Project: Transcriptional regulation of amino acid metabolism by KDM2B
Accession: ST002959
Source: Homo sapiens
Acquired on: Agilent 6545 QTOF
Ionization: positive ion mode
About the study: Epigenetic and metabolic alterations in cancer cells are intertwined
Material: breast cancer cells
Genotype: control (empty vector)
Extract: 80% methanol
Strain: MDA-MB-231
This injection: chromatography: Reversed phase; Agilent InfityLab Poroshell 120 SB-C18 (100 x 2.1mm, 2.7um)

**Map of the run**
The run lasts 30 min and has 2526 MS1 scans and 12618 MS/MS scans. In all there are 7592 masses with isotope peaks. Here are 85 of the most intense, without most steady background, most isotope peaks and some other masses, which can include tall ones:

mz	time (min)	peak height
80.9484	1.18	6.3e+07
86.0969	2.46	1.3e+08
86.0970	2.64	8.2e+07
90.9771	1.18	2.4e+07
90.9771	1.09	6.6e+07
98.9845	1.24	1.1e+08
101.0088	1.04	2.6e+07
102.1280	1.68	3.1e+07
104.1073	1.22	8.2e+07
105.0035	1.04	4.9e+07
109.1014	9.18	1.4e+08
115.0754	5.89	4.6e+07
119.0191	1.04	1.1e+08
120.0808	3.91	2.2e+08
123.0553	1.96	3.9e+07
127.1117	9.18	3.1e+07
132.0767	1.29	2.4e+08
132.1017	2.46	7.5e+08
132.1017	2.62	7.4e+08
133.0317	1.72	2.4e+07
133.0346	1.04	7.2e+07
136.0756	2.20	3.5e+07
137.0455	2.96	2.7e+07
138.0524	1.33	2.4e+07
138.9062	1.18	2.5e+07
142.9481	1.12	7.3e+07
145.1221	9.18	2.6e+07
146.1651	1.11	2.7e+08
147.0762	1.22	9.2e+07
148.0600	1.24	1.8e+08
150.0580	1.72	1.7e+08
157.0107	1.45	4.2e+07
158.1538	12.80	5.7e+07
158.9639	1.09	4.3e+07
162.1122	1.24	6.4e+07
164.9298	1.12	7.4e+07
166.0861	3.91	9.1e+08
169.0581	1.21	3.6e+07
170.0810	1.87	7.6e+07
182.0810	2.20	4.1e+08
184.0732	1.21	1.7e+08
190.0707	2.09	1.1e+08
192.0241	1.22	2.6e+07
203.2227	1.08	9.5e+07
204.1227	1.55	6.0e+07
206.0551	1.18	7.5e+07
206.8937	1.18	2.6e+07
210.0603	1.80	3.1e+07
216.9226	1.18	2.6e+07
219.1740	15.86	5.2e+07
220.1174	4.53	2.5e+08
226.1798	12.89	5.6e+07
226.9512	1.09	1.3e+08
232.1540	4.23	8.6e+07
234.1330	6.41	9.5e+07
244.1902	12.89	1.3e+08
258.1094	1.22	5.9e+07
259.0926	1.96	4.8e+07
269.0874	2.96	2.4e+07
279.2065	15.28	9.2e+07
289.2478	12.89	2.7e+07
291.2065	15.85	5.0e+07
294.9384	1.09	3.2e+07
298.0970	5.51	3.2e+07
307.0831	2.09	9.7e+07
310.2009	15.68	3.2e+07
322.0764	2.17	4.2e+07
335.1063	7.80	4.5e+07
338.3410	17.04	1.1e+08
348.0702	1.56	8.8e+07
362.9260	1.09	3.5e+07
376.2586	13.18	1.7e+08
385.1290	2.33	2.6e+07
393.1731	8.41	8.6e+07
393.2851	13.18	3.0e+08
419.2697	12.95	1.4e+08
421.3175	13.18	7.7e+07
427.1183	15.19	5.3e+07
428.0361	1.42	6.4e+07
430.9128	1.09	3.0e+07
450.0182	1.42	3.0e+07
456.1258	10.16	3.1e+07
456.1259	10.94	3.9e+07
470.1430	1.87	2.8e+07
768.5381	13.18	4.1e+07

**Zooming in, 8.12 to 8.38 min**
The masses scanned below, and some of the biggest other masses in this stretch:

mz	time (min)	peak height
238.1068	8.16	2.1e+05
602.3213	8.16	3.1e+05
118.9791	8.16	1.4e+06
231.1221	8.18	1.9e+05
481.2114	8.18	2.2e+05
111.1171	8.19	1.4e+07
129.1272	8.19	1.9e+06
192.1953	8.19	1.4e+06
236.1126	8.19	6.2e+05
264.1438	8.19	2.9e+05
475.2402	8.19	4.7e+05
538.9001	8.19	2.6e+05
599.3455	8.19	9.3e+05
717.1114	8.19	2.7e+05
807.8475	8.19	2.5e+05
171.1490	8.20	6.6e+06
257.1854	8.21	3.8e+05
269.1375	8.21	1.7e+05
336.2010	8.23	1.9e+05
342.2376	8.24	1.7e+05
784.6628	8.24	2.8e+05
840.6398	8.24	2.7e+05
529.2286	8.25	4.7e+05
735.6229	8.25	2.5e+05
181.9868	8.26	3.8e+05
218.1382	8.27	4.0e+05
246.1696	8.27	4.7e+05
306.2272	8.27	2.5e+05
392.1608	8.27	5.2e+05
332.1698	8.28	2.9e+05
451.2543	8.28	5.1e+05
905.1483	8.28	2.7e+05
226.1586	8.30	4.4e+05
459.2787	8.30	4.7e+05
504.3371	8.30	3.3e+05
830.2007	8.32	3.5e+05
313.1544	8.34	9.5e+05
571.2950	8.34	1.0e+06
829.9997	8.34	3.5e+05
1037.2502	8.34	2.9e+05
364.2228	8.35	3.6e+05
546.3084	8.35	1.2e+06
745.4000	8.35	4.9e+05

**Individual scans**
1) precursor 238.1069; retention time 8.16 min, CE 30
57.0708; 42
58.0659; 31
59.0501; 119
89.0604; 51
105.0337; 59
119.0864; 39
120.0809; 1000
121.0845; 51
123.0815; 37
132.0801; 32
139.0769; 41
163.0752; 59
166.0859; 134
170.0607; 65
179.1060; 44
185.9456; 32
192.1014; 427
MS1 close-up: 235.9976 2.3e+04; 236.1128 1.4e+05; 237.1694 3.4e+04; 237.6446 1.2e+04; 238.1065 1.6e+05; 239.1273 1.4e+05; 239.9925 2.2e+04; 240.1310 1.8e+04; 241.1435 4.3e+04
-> Losses from the precursor: CH2O2 to 192.1014. C12H16NO4+; most likely C12H15NO4 as [M+H]+. No structure assigned. (p = 0.91)

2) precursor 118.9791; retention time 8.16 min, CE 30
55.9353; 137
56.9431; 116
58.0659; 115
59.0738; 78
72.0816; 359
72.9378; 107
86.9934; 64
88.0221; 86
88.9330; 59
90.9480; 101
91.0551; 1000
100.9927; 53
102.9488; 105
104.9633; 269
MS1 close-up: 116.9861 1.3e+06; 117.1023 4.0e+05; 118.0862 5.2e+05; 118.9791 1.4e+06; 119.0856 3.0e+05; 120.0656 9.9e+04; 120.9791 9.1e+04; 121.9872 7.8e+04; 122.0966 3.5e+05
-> Reads as inorganic or metal-containing ion. This scan alone may not settle the call. (p = 0.78)

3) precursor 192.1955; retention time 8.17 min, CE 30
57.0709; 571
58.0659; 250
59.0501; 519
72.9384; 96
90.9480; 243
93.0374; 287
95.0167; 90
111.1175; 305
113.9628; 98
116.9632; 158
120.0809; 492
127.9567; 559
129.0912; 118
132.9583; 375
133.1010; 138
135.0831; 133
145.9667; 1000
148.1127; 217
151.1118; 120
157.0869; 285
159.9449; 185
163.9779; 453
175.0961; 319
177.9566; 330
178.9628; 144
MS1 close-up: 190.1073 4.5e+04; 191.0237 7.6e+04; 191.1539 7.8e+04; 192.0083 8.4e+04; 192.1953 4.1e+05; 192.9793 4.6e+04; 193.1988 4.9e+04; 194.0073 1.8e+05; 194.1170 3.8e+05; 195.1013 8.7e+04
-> Tentative composition C10H26NO2+. Much of the strong signal is not assigned to this ion.

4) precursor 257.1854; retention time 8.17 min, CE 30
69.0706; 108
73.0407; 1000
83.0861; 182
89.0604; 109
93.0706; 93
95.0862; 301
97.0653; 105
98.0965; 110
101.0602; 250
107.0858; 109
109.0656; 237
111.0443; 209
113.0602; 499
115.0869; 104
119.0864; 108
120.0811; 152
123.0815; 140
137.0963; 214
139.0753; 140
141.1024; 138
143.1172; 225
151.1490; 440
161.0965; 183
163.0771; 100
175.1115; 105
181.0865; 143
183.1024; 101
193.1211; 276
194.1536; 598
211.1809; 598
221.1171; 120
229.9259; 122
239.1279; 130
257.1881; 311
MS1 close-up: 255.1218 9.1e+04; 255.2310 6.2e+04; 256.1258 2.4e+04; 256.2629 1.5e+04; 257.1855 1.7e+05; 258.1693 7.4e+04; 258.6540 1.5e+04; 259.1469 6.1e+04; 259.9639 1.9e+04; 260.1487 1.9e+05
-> Losses from the precursor: CH2O2 to 211.1809. C13H25N2O3+; most likely C13H24N2O3 as [M+H]+. No structure assigned. (p = 0.82)

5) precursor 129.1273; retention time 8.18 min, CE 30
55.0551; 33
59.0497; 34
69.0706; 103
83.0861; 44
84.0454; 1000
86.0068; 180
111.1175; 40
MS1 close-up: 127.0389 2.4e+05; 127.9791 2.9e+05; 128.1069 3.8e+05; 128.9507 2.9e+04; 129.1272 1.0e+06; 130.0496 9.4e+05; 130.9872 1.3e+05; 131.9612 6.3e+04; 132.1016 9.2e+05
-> C8H17O+; most likely C8H16O as [M+H]+. No structure assigned. Much of the strong signal is not assigned to this ion.

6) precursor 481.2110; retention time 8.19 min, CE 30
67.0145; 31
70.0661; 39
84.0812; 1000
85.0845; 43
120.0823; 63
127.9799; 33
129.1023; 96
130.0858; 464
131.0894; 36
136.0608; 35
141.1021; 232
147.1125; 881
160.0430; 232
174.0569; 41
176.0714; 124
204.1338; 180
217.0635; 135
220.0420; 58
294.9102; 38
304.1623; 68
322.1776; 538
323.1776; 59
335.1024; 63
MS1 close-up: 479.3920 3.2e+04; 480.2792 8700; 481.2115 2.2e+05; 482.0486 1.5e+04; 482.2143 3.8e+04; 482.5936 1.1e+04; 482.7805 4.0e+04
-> Tentatively penicilloyl polylysine, CC1(C)SC(C(NC(=O)Cc2ccccc2)C(=O)NCCCCC(N)C(=O)O)NC1C(=O)O or a related isomer (C22H32N4O6S, [M+H]+). (p = 0.52). Class: Carboxylic acids and derivatives.
Ranked candidates for C22H32N4O6S [M+H]+: penicilloyl polylysine, CC1(C)SC(C(NC(=O)Cc2ccccc2)C(=O)NCCCCC(N)C(=O)O)NC1C(=O)O, p=0.33; not listed, p=0.67

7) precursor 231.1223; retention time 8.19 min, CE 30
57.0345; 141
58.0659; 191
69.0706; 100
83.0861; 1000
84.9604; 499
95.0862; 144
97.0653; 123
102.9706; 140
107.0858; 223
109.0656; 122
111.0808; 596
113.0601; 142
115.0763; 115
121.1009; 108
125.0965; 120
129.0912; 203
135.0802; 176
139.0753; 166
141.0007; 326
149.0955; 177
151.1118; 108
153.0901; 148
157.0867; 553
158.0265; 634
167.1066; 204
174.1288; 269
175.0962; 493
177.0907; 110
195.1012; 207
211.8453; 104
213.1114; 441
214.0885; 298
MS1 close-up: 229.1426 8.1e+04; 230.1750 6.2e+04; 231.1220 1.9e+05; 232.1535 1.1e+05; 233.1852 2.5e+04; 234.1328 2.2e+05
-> Losses from the precursor: 2 H2O to 195.1012, 3 H2O to 177.0907, CH2O2 + H2O to 167.1066. C11H19O5+; most likely C11H18O5 as [M+H]+. No structure assigned. (p = 0.75)

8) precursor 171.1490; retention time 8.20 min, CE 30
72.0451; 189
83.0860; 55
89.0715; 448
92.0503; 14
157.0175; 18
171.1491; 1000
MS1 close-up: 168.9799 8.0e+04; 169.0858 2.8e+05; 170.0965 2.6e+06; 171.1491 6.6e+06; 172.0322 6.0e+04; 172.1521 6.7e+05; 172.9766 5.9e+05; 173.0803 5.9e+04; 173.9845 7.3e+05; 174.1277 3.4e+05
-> [M+H]+ of C9H18N2O; best candidate, uncertain: 3-Cyclohexyl-1,1-dimethylurea, CN(C)C(=O)NC1CCCCC1. (p = 0.66).
Ranked candidates for C9H18N2O [M+H]+: 3-Cyclohexyl-1,1-dimethylurea, CN(C)C(=O)NC1CCCCC1, p=0.66; not listed, p=0.34

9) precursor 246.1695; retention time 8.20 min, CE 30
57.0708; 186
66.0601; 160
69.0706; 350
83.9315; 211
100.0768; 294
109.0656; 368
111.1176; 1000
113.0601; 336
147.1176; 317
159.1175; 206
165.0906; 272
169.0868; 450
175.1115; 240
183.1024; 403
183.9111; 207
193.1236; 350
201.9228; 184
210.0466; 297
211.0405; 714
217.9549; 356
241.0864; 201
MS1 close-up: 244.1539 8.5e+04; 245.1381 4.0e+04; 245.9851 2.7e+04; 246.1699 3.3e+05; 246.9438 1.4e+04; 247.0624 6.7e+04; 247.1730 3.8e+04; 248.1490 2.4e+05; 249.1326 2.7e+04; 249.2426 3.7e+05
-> Ion formula C12H24NO4+; adduct and structure open. (p = 0.96)

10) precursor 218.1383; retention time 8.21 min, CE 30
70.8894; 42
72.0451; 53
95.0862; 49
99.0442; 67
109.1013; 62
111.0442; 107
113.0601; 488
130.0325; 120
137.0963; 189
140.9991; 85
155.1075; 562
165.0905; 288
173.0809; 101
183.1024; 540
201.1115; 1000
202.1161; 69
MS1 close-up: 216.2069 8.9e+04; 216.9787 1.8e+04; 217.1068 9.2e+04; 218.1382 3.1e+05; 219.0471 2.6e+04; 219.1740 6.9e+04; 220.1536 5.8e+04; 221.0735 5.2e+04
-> Losses from the precursor: H2O + NH3 to 183.1024, C2H7N to 173.0809. C10H20NO4+; most likely C10H16O4 as [M+NH4]+. No structure assigned. (p = 0.99).
Ranked candidates for C10H16O4 [M+NH4]+: Camphoric acid, CC1(C(=O)O)CCC(C(=O)O)C1(C)C, p=0.37; 5,7-dioxodecanoic acid, CCCC(=O)CC(=O)CCCC(=O)O, p=0.05; 2-[1-(carboxymethyl)cyclohexyl]acetic acid, O=C(O)CC1(CC(=O)O)CCCCC1, p=0.03; not listed, p=0.55

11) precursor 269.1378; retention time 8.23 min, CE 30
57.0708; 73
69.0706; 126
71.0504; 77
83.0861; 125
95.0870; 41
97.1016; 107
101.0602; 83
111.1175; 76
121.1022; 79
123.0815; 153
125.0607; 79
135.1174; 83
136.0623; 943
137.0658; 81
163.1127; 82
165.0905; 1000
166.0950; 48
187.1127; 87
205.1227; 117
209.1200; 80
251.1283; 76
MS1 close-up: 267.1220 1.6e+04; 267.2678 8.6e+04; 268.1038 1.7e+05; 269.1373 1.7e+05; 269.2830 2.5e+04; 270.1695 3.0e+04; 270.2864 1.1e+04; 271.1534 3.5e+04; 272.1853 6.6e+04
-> Losses from the precursor: CH2O2 + H2O to 205.1227, C6H10O4 to 123.0815. Tentative composition C14H21O5+. The call may need more than this one scan.

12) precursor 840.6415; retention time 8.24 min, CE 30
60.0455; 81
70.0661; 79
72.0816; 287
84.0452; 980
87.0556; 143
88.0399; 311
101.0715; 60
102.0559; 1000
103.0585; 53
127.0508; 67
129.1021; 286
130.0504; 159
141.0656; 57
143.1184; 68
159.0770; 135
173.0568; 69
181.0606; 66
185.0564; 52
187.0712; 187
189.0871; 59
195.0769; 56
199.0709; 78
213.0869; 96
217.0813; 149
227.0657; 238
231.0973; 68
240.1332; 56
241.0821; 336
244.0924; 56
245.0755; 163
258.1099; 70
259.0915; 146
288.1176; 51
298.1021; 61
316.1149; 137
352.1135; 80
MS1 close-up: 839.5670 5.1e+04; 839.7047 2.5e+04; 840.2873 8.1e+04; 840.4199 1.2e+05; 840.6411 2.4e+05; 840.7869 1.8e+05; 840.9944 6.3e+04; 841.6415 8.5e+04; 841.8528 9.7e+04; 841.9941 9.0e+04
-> By mass alone: 159.0770 C6H11N2O3+, 130.0504 C5H8NO3+, 88.0399 C3H6NO2+, 87.0556 C3H7N2O+, 72.0816 C4H10N+. The spectrum may be mixed.

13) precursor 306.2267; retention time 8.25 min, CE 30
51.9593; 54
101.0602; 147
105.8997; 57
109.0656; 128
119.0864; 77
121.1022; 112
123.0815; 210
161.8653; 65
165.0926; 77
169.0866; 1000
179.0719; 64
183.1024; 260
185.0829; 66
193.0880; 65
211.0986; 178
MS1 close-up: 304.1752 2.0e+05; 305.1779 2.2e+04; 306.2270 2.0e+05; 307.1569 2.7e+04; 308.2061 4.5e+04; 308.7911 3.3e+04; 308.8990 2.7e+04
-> By mass alone: 119.0864 C9H11+, 101.0602 C5H9O2+.

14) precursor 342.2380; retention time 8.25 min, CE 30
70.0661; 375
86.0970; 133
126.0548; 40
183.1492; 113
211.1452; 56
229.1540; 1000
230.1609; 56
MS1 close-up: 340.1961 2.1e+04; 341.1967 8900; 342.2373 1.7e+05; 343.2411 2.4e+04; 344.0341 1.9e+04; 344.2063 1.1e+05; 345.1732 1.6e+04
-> Ion formula C17H32N3O4+; adduct and structure open.

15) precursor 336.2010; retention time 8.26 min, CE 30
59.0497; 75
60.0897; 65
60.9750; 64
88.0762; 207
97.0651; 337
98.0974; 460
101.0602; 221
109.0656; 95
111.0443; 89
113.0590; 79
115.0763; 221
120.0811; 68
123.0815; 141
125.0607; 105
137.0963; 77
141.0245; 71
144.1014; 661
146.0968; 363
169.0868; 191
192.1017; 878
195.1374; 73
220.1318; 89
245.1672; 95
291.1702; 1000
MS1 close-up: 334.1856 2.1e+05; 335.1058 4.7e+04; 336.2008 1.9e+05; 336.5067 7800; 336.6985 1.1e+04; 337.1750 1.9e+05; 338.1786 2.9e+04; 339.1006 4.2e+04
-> Ion formula C15H30NO7+; adduct and structure open. This scan alone may not settle the call. (p = 0.95)

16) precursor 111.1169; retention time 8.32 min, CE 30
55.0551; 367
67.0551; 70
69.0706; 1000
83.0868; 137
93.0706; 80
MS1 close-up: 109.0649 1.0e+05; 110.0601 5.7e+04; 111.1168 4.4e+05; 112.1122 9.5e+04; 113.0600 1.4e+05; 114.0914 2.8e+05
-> Elutes with scan 5, and together they fit one molecule, C8H16O, as [M+H]+ there and [M+H-H2O]+ here. That would make the ion C8H15+.

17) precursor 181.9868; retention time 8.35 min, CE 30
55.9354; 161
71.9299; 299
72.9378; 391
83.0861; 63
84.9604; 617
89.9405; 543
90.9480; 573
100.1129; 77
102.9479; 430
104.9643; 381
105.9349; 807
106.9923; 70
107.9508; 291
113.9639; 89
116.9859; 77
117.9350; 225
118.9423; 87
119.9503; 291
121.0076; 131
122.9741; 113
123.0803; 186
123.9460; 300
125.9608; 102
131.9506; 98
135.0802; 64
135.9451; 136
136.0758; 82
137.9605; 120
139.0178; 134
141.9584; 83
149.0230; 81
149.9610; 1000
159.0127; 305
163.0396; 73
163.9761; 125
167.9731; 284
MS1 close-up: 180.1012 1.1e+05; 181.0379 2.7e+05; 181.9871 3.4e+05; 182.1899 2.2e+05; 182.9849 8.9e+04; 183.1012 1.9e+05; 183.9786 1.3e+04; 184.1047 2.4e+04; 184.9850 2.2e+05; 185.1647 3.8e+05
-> Reads as inorganic or metal-containing ion. (p = 0.80)

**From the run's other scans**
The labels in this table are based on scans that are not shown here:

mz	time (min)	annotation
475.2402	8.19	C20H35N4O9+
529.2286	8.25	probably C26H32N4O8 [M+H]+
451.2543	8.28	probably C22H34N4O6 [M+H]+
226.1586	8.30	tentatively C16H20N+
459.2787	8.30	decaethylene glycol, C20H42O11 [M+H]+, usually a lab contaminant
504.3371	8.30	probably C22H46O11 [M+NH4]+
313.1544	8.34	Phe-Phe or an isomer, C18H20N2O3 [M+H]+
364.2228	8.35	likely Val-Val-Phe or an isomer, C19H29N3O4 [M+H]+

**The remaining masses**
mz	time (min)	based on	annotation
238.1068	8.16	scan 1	probably C12H15NO4 [M+H]+
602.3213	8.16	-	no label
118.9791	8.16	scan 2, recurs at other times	probably an inorganic or metal-containing ion (perhaps background, or a peak's tail)
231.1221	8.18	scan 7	probably C11H18O5 [M+H]+
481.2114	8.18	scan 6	tentatively penicilloyl polylysine or an isomer, C22H32N4O6S [M+H]+
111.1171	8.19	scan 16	C8H15+
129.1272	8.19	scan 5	probably C8H16O [M+H]+ (the spectrum may be mixed)
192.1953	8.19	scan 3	tentatively C10H26NO2+ (the spectrum may be mixed)
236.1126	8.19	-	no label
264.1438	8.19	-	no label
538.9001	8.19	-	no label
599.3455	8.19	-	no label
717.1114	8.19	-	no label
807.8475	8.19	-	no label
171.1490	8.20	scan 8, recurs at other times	tentatively 3-Cyclohexyl-1,1-dimethylurea, C9H18N2O [M+H]+ (perhaps background, or a peak's tail)
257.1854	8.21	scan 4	probably C13H24N2O3 [M+H]+
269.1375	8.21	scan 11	tentatively C14H21O5+
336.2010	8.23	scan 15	probably C15H30NO7+
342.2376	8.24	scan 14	probably C17H32N3O4+
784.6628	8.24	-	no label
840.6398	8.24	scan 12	no label
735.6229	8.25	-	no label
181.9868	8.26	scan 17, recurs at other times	probably an inorganic or metal-containing ion (perhaps background, or a peak's tail)
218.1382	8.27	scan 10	probably C10H16O4 [M+NH4]+
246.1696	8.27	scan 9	C12H24NO4+
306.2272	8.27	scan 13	no label
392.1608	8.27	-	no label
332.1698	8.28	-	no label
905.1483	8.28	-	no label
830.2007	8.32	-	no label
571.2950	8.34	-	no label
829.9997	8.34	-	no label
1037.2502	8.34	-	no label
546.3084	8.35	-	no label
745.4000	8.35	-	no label